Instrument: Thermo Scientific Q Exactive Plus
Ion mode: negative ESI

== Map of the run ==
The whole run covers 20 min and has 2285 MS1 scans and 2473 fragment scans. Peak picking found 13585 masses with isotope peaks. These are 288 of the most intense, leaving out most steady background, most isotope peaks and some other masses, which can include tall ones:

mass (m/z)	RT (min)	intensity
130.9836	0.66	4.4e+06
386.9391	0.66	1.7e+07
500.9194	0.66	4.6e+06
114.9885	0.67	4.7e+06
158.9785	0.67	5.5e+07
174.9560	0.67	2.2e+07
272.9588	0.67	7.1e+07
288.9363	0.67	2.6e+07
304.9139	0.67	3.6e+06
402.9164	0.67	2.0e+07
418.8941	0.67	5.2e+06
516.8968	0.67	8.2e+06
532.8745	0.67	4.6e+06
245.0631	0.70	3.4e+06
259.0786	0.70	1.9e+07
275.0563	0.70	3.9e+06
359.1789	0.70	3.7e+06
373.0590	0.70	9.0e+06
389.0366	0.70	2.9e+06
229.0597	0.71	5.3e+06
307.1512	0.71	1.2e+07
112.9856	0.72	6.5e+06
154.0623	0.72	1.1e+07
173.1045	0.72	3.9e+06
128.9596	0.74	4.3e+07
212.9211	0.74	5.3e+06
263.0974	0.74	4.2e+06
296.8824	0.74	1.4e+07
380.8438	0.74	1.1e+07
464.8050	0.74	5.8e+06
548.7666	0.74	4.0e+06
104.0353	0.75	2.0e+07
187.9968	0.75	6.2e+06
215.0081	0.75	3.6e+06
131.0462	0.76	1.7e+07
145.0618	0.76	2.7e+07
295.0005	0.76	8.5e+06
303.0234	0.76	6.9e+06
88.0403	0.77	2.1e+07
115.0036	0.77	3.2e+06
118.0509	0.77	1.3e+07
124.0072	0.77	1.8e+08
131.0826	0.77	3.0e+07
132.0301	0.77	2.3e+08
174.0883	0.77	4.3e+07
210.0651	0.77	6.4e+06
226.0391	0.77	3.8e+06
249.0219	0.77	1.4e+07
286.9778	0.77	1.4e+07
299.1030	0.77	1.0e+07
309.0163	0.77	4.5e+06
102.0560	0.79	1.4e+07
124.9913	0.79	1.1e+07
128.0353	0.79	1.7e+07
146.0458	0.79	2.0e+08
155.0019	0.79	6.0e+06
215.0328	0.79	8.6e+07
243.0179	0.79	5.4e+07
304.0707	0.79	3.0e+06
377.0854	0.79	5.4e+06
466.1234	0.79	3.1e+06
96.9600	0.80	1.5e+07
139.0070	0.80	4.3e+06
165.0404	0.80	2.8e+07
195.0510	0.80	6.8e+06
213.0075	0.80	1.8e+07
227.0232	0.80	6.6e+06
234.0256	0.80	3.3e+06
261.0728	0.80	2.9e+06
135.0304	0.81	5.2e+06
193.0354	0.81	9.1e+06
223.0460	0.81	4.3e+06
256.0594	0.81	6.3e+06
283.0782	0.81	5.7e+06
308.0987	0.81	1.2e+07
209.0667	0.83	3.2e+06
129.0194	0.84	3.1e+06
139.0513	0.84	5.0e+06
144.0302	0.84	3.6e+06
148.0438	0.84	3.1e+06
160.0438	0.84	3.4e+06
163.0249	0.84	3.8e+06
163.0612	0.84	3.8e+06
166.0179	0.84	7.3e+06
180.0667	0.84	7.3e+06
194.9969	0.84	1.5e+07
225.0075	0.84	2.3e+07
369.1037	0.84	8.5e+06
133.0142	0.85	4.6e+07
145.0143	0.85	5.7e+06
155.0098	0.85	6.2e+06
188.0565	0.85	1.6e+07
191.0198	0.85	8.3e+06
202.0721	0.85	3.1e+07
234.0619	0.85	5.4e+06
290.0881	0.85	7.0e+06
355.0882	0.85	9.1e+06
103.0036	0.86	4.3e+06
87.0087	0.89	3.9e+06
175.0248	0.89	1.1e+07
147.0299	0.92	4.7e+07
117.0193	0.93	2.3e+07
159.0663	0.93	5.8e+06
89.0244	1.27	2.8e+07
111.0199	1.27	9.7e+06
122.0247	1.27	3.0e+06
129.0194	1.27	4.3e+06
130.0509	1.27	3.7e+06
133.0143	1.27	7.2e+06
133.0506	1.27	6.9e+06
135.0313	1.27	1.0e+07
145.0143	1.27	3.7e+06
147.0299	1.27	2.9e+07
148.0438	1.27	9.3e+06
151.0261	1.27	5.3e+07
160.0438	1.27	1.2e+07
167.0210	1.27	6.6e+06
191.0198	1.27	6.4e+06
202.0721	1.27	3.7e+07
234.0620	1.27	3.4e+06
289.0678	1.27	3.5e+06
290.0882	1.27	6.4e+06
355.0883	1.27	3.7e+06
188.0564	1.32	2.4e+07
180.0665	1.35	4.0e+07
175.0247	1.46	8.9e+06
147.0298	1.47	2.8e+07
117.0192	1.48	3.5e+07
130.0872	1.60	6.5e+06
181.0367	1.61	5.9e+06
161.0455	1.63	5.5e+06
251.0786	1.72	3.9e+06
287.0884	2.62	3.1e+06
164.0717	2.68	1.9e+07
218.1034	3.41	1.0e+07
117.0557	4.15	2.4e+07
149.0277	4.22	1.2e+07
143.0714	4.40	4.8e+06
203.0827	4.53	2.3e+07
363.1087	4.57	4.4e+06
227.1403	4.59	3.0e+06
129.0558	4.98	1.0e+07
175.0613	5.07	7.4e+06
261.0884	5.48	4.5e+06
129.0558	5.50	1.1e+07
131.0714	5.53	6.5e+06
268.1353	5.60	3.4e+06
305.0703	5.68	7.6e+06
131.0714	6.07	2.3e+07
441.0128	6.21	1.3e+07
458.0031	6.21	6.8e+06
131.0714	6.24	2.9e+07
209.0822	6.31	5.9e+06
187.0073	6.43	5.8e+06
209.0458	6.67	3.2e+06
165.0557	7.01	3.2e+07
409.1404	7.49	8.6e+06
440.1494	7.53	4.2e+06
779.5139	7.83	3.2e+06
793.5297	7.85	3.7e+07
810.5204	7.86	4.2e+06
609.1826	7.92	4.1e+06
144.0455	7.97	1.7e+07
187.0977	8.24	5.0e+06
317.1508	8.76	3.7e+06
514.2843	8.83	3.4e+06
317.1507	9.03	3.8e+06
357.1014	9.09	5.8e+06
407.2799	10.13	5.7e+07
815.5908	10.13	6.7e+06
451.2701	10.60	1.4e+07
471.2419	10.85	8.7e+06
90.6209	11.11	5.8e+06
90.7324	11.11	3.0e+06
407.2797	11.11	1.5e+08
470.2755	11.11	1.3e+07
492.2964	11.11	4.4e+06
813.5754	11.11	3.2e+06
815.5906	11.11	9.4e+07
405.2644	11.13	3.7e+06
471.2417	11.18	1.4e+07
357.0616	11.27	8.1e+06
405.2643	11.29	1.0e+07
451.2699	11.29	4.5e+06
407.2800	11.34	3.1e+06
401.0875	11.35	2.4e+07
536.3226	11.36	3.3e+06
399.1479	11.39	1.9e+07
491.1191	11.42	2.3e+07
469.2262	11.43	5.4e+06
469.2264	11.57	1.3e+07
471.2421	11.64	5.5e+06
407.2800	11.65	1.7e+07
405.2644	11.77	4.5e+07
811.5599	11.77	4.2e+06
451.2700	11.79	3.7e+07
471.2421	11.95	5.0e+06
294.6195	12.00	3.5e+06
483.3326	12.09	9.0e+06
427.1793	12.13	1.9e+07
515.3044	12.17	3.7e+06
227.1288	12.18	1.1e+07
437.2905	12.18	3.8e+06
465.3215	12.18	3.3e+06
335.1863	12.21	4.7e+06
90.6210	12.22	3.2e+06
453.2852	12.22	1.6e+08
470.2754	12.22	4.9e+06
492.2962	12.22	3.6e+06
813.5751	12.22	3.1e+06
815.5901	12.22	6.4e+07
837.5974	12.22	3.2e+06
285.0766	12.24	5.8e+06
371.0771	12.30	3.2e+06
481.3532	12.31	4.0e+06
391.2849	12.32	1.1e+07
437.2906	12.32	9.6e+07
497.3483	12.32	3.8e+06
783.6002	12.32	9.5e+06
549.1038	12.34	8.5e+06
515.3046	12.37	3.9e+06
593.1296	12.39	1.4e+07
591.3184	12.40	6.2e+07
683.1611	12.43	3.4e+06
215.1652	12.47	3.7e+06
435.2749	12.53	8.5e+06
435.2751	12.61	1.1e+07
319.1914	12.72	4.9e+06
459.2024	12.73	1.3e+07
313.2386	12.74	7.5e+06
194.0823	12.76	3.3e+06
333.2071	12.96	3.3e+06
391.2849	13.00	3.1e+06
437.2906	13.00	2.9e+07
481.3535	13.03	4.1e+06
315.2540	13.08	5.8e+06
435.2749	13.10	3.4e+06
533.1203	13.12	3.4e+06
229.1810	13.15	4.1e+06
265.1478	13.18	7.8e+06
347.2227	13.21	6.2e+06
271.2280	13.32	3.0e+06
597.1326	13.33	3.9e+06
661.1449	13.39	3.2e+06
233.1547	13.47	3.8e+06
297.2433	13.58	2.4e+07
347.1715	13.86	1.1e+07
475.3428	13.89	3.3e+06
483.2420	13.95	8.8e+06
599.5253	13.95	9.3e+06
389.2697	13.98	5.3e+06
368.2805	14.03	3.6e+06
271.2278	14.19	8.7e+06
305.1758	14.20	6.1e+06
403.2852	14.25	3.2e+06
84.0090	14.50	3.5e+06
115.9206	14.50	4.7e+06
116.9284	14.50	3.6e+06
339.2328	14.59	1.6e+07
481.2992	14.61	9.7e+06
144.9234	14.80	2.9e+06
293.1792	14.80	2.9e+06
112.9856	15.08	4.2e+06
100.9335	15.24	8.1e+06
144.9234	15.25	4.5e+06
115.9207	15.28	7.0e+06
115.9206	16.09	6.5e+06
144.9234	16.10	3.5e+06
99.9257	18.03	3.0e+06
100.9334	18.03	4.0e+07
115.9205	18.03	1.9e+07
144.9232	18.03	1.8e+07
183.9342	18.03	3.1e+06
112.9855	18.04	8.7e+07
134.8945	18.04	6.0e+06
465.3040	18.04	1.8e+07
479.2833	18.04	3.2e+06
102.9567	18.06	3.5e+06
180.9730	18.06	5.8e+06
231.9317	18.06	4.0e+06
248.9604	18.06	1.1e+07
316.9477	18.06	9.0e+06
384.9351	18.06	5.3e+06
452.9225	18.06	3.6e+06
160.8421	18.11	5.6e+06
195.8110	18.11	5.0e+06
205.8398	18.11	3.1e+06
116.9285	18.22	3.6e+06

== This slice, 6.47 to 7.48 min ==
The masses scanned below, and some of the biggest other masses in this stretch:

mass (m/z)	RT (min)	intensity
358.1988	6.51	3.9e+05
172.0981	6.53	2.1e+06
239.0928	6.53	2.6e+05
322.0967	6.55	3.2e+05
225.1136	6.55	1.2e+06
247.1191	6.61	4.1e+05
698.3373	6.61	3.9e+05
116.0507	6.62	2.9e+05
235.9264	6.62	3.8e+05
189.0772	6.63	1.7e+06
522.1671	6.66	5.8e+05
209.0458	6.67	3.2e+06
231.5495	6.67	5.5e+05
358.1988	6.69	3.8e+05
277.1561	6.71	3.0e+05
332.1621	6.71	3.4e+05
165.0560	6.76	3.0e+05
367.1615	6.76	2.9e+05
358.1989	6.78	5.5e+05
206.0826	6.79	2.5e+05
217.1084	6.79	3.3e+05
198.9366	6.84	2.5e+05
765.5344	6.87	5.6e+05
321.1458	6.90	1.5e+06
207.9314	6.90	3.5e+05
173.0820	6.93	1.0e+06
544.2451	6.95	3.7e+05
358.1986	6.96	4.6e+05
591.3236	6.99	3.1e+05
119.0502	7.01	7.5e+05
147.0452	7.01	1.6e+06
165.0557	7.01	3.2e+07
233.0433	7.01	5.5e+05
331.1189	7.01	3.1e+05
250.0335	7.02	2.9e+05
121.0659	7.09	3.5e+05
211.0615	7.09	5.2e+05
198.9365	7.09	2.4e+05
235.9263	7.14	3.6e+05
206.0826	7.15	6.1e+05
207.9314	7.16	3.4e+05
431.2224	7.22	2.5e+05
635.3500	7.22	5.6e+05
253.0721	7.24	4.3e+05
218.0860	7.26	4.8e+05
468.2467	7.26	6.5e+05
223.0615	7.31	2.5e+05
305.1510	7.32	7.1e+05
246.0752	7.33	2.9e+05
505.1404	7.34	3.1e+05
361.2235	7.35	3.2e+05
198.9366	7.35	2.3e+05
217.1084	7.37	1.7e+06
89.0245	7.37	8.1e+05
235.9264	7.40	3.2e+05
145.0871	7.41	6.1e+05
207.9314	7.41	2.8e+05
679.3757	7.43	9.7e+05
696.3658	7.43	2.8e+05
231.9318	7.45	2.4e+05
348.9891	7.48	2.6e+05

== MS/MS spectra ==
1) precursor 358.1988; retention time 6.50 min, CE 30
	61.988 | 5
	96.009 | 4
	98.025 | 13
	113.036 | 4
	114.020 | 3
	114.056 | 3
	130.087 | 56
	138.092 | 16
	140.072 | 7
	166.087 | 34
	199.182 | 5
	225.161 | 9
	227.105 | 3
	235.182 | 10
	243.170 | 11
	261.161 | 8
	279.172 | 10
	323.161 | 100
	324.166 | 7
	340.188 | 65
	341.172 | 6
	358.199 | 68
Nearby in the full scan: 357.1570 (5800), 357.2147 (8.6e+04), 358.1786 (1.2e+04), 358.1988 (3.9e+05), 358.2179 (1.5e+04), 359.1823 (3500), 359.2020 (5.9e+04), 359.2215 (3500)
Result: Tentatively Asp-Ile-Leu, CCC(C)C(NC(=O)C(N)CC(=O)O)C(=O)NC(CC(C)C)C(=O)O or a related isomer (C16H29N3O6, [M-H]-). Likely class: Polypeptides.
Candidates for C16H29N3O6 [M-H]-, with the chance of each:
  Asp-Ile-Leu, CCC(C)C(NC(=O)C(N)CC(=O)O)C(=O)NC(CC(C)C)C(=O)O (0.09)
  Asp-Ile-Ile, CCC(C)C(NC(=O)C(NC(=O)C(N)CC(=O)O)C(C)CC)C(=O)O (0.06)
  Asp-Leu-Ile, CCC(C)C(NC(=O)C(CC(C)C)NC(=O)C(N)CC(=O)O)C(=O)O (0.06)
  something else (0.79)
Peaks:
  m/z 96.009 C4H2NO2-
  m/z 98.025 C4H4NO2-
  m/z 130.087 C6H12NO2-
  m/z 138.092 C8H12NO-
  m/z 140.072 C7H10NO2-
  m/z 166.087 C9H12NO2-
  m/z 199.182 C11H23N2O-
  m/z 225.161 C12H21N2O2-
  m/z 235.182 C14H23N2O-
  m/z 261.161 C15H21N2O2-
  m/z 279.172 C15H23N2O3-
  m/z 323.161 C16H23N2O5-
  m/z 340.188 C16H26N3O5-
  m/z 341.172 C16H25N2O6-
  m/z 358.199 C16H28N3O6- (precursor)

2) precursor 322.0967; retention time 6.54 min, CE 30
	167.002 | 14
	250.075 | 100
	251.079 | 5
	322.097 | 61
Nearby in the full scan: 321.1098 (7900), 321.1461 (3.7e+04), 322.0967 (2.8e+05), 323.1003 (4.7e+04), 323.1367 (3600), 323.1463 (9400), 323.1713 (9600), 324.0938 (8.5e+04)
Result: Formula candidates: C12H20NO7S- 0.46. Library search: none.

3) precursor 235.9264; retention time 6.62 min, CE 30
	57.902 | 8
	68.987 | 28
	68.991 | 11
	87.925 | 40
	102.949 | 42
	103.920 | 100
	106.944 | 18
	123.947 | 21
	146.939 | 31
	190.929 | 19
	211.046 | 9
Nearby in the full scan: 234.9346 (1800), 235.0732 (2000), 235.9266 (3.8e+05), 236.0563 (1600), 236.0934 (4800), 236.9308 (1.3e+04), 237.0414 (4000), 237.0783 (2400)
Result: Reads as inorganic or metal-containing ion.

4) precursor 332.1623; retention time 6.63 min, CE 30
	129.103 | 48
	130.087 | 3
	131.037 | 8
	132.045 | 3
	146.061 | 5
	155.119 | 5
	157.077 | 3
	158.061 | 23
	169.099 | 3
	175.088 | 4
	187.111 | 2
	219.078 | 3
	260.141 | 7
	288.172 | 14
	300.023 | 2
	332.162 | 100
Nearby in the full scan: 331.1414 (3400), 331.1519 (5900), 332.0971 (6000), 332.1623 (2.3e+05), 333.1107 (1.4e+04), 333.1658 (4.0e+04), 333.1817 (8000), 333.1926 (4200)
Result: Neutral losses: CO2 to 288.172. Formula candidates: C17H22N3O4- 0.67. Top candidate: [M-H]- of C17H23N3O4. Under C17H22N3O4-: fragments: 288.172 C16H22N3O2-, 260.141 C14H18N3O2-, 219.078 C11H11N2O3-, 175.088 C10H11N2O-, 169.099 C8H13N2O2-, 158.061 C10H8NO-, 157.077 C10H9N2-, 155.119 C8H15N2O-, 146.061 C9H8NO-, 132.045 C8H6NO-, 130.087 C6H12NO2-, 129.103 C6H13N2O-. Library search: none.

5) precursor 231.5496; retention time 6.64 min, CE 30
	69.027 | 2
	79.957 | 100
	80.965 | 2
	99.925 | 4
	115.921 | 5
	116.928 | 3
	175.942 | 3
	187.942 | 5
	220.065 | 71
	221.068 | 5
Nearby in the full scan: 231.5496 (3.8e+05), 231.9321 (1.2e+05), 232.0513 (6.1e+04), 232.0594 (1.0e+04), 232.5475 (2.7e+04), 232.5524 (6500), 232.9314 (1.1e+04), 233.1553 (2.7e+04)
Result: Reads as inorganic or metal-containing ion.

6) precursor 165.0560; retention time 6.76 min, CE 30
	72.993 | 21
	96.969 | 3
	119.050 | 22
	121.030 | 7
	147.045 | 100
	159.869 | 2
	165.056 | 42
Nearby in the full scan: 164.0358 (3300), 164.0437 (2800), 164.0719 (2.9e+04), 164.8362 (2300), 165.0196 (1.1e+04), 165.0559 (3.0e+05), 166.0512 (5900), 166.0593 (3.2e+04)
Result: The ion is C9H9O3-.
Peaks:
  m/z 72.993 C2HO3-
  m/z 119.050 C8H7O-
  m/z 121.030 C7H5O2-
  m/z 147.045 C9H7O2-
  m/z 165.056 C9H9O3- (precursor)

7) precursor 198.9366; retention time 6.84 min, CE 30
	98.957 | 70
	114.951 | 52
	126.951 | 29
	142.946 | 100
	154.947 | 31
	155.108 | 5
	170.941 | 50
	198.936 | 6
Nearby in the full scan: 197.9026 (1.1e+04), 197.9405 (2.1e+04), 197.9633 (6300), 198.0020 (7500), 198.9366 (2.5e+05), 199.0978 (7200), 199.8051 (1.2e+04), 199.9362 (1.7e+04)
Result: Reads as inorganic or metal-containing ion.

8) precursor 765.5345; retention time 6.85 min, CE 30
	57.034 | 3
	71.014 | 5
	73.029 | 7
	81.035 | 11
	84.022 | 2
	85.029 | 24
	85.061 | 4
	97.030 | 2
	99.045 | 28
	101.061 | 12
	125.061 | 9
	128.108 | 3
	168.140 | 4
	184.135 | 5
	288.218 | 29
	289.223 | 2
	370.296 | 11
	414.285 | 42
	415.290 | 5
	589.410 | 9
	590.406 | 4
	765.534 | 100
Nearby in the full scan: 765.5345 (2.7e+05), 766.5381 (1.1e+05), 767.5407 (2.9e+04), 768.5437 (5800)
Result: Formula: undetermined. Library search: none.

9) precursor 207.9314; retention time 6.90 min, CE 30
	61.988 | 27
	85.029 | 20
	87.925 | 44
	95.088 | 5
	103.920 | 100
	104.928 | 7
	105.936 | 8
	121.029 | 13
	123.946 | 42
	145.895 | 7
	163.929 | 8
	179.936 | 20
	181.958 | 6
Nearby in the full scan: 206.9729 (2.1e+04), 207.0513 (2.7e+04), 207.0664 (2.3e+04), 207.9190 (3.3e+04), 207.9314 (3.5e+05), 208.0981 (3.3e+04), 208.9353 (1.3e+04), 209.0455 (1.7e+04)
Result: Reads as inorganic or metal-containing ion.

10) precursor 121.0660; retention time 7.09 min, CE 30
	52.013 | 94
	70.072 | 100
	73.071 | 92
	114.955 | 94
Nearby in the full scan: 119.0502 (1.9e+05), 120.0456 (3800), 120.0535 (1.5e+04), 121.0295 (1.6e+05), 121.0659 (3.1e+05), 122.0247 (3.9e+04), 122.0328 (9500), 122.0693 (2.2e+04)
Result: The ion is C8H9O-. Possibly formed in the source. Some main peaks are unassigned, so the spectrum may be mixed.

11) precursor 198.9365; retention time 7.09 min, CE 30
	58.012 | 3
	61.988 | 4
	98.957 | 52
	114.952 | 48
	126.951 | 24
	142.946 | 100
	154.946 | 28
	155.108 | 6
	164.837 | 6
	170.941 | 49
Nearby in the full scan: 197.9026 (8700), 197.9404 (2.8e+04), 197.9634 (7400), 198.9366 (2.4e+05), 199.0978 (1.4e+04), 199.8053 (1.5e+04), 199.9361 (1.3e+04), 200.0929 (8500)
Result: Reads as inorganic or metal-containing ion.

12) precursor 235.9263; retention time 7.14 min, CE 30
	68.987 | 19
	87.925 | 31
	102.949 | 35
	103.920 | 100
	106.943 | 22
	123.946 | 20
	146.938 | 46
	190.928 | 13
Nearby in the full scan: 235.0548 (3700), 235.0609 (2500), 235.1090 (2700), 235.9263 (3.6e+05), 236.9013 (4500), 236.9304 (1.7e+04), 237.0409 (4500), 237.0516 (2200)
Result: Reads as inorganic or metal-containing ion.

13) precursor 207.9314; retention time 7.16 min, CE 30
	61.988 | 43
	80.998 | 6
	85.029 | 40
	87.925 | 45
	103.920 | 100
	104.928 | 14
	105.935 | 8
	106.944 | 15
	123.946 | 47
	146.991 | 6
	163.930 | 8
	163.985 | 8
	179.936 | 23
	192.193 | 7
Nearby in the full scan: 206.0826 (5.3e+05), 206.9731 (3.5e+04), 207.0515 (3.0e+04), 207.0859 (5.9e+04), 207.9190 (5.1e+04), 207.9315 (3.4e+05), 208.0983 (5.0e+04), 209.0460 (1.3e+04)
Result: Reads as inorganic or metal-containing ion.

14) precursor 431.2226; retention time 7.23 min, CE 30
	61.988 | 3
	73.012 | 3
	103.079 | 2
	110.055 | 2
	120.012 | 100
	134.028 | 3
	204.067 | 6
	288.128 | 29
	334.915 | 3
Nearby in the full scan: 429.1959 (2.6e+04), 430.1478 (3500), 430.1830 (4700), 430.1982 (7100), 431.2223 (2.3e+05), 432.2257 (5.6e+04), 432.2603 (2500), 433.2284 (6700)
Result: Formula candidates: C20H35N2O6S- 0.87. Top candidate: [M-H]- of C20H36N2O6S. Under C20H35N2O6S-: assigned ions: 288.128 C13H22NO4S-, 204.067 C11H10NO3-, 120.012 C3H6NO2S-. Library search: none.

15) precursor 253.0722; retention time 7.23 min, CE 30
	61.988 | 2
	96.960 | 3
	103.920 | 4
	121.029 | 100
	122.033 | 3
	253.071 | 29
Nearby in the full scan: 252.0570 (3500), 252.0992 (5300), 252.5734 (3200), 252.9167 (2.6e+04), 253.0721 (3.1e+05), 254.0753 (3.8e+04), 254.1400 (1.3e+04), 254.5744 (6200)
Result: Tentative composition C12H13O6-.
Candidates for C12H14O6 [M-H]-, with the chance of each:
  4-[2-(2-hydroxyethoxy)ethoxycarbonyl]benzoic acid, O=C(O)c1ccc(C(=O)OCCOCCO)cc1 (0.18)
  4-(2,4-dihydroxybutoxycarbonyl)benzoic acid, O=C(O)c1ccc(C(=O)OCC(O)CCO)cc1 (0.03)
  something else (0.79)
Peaks:
  m/z 121.029 C7H5O2-
  m/z 253.071 C12H13O6- (precursor)

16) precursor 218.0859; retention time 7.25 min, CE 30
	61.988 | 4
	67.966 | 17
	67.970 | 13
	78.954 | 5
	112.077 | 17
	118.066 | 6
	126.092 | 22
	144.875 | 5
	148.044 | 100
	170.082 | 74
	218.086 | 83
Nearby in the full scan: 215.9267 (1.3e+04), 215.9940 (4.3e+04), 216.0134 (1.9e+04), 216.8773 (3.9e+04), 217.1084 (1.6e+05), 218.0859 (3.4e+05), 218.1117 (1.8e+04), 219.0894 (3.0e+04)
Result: [M-H]- of C9H17NO3S; best candidate, uncertain: Met-C4:0, CCCC(=O)NC(CCSC)C(=O)O.
Candidates for C9H17NO3S [M-H]-, with the chance of each:
  Met-C4:0, CCCC(=O)NC(CCSC)C(=O)O (0.68)
  something else (0.32)
Peaks:
  m/z 112.077 C6H10NO-
  m/z 118.066 C8H8N-
  m/z 126.092 C7H12NO-
  m/z 148.044 C5H10NO2S-
  m/z 170.082 C8H12NO3-
  m/z 218.086 C9H16NO3S- (precursor)

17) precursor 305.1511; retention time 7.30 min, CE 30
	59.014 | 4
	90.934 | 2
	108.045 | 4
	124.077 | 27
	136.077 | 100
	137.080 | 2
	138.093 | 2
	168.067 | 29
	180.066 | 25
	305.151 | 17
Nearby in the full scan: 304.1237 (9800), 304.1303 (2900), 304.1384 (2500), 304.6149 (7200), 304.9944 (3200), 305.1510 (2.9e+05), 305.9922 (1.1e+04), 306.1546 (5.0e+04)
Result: The ion is C16H21N2O4-.
Peaks:
  m/z 59.014 C2H3O2-
  m/z 124.077 C7H10NO-
  m/z 136.077 C8H10NO-
  m/z 168.067 C8H10NO3-
  m/z 180.066 C9H10NO3-
  m/z 305.151 C16H21N2O4- (precursor)

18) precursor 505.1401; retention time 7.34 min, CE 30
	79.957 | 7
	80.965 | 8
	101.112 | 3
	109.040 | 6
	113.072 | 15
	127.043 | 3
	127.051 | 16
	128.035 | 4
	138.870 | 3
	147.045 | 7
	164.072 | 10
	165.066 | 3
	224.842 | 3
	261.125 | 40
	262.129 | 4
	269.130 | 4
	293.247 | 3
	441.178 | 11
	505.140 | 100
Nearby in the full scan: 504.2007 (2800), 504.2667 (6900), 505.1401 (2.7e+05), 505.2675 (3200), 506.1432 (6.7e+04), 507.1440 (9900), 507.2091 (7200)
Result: Formula candidates: C22H25N4O8S- 0.44. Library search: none.

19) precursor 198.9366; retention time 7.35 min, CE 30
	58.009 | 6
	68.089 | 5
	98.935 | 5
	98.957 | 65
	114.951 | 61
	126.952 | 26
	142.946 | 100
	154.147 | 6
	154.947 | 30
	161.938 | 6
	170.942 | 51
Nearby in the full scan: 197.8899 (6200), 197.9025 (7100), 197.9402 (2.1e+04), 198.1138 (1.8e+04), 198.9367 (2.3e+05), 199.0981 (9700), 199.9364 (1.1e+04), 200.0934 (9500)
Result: Reads as inorganic or metal-containing ion.

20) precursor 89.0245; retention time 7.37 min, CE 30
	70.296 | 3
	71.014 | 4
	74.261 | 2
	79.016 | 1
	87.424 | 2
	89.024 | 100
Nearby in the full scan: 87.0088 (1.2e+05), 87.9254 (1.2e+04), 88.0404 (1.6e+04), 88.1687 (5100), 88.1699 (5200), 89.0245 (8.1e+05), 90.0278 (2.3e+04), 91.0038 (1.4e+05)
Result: The ion is C3H5O3-. This scan alone may not settle the call.

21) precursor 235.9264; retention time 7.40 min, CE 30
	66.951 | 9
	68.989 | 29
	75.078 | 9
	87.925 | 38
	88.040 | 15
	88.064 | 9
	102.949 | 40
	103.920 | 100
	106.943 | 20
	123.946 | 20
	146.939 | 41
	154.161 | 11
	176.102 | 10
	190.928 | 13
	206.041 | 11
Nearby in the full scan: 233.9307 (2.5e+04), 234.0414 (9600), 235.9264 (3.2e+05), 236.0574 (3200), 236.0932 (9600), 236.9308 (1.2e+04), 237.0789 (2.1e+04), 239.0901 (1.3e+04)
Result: Reads as inorganic or metal-containing ion.

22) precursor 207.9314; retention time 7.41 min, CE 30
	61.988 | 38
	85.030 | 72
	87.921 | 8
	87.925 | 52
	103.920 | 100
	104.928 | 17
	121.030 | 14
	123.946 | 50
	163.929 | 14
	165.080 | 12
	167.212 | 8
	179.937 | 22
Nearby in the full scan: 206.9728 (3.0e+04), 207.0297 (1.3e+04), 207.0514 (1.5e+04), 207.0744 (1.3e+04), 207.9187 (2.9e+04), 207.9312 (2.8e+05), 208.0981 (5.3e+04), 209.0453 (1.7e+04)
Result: Reads as inorganic or metal-containing ion.

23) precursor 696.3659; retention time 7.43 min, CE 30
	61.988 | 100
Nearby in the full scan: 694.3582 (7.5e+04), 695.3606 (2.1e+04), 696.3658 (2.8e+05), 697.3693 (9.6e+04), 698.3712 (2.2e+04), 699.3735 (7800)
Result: Formula candidates: C41H50N3O7- 0.36. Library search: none.

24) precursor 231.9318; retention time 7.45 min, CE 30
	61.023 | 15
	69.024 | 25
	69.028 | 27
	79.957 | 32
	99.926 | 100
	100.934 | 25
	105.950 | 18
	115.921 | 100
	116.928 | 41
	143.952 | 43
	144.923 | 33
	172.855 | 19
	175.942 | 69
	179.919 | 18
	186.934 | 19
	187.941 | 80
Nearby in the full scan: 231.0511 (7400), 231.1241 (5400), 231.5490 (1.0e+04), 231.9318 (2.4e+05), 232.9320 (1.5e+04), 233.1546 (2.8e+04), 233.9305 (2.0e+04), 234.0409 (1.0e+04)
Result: Reads as inorganic or metal-containing ion.

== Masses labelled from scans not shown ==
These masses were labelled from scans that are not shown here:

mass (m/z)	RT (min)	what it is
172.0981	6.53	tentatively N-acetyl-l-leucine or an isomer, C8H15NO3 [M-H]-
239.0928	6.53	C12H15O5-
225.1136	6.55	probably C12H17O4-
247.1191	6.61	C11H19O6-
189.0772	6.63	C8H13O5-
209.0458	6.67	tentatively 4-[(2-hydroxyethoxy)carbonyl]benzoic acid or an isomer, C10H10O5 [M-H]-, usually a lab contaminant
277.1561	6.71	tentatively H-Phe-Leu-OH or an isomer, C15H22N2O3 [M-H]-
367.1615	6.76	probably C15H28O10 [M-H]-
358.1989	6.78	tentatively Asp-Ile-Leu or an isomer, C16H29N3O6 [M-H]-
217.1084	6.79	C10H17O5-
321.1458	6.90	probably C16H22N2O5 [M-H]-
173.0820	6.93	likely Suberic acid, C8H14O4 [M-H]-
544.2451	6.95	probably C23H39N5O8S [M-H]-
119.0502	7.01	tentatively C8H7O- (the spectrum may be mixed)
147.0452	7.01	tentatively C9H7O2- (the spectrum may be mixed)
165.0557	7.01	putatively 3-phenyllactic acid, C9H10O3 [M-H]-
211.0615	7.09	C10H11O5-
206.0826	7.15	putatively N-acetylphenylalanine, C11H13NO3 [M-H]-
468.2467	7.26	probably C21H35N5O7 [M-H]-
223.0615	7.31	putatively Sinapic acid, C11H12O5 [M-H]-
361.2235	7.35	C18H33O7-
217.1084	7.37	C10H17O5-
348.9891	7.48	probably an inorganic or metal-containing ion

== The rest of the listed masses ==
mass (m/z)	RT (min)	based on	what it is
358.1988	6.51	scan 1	tentatively Asp-Ile-Leu or an isomer, C16H29N3O6 [M-H]-
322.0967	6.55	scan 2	no label
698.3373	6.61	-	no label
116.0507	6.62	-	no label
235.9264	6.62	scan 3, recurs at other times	probably an inorganic or metal-containing ion (perhaps background, or a peak's tail)
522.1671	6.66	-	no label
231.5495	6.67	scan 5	probably an inorganic or metal-containing ion
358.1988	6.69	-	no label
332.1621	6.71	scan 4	no label
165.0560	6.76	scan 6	C9H9O3-
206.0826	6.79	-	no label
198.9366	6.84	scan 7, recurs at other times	probably an inorganic or metal-containing ion (perhaps background, or a peak's tail)
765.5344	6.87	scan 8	no label
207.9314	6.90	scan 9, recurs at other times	probably an inorganic or metal-containing ion (perhaps background, or a peak's tail)
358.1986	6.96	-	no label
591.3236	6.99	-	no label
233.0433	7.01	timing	probably [M-H+HCOONa]- of the molecule that gives 165.0557 (putatively 3-phenyllactic acid)
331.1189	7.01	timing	probably [2M-H]- of the molecule that gives 165.0557 (putatively 3-phenyllactic acid)
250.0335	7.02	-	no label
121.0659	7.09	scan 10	probably C8H9O- (the spectrum may be mixed)
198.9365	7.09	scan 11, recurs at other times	probably an inorganic or metal-containing ion (perhaps background, or a peak's tail)
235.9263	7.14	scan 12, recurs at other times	probably an inorganic or metal-containing ion (perhaps background, or a peak's tail)
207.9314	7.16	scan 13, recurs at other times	probably an inorganic or metal-containing ion (perhaps background, or a peak's tail)
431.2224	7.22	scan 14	no label
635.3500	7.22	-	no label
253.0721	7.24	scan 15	tentatively C12H13O6-
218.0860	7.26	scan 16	tentatively Met-C4:0, C9H17NO3S [M-H]-
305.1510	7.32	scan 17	C16H21N2O4-
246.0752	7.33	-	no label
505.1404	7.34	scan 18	no label
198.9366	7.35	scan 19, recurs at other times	probably an inorganic or metal-containing ion (perhaps background, or a peak's tail)
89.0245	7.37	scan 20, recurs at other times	probably C3H5O3- (perhaps background, or a peak's tail)
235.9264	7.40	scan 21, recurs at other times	probably an inorganic or metal-containing ion (perhaps background, or a peak's tail)
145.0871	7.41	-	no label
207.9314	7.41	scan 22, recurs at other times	probably an inorganic or metal-containing ion (perhaps background, or a peak's tail)
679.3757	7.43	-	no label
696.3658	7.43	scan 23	no label
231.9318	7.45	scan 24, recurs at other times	probably an inorganic or metal-containing ion (perhaps background, or a peak's tail)

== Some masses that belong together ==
- At 7.01 min, 3 masses probably come from one molecule, putatively 3-phenyllactic acid (C9H10O3): 165.0557 [M-H]-, 233.0433 [M-H+HCOONa]- and 331.1189 [2M-H]-.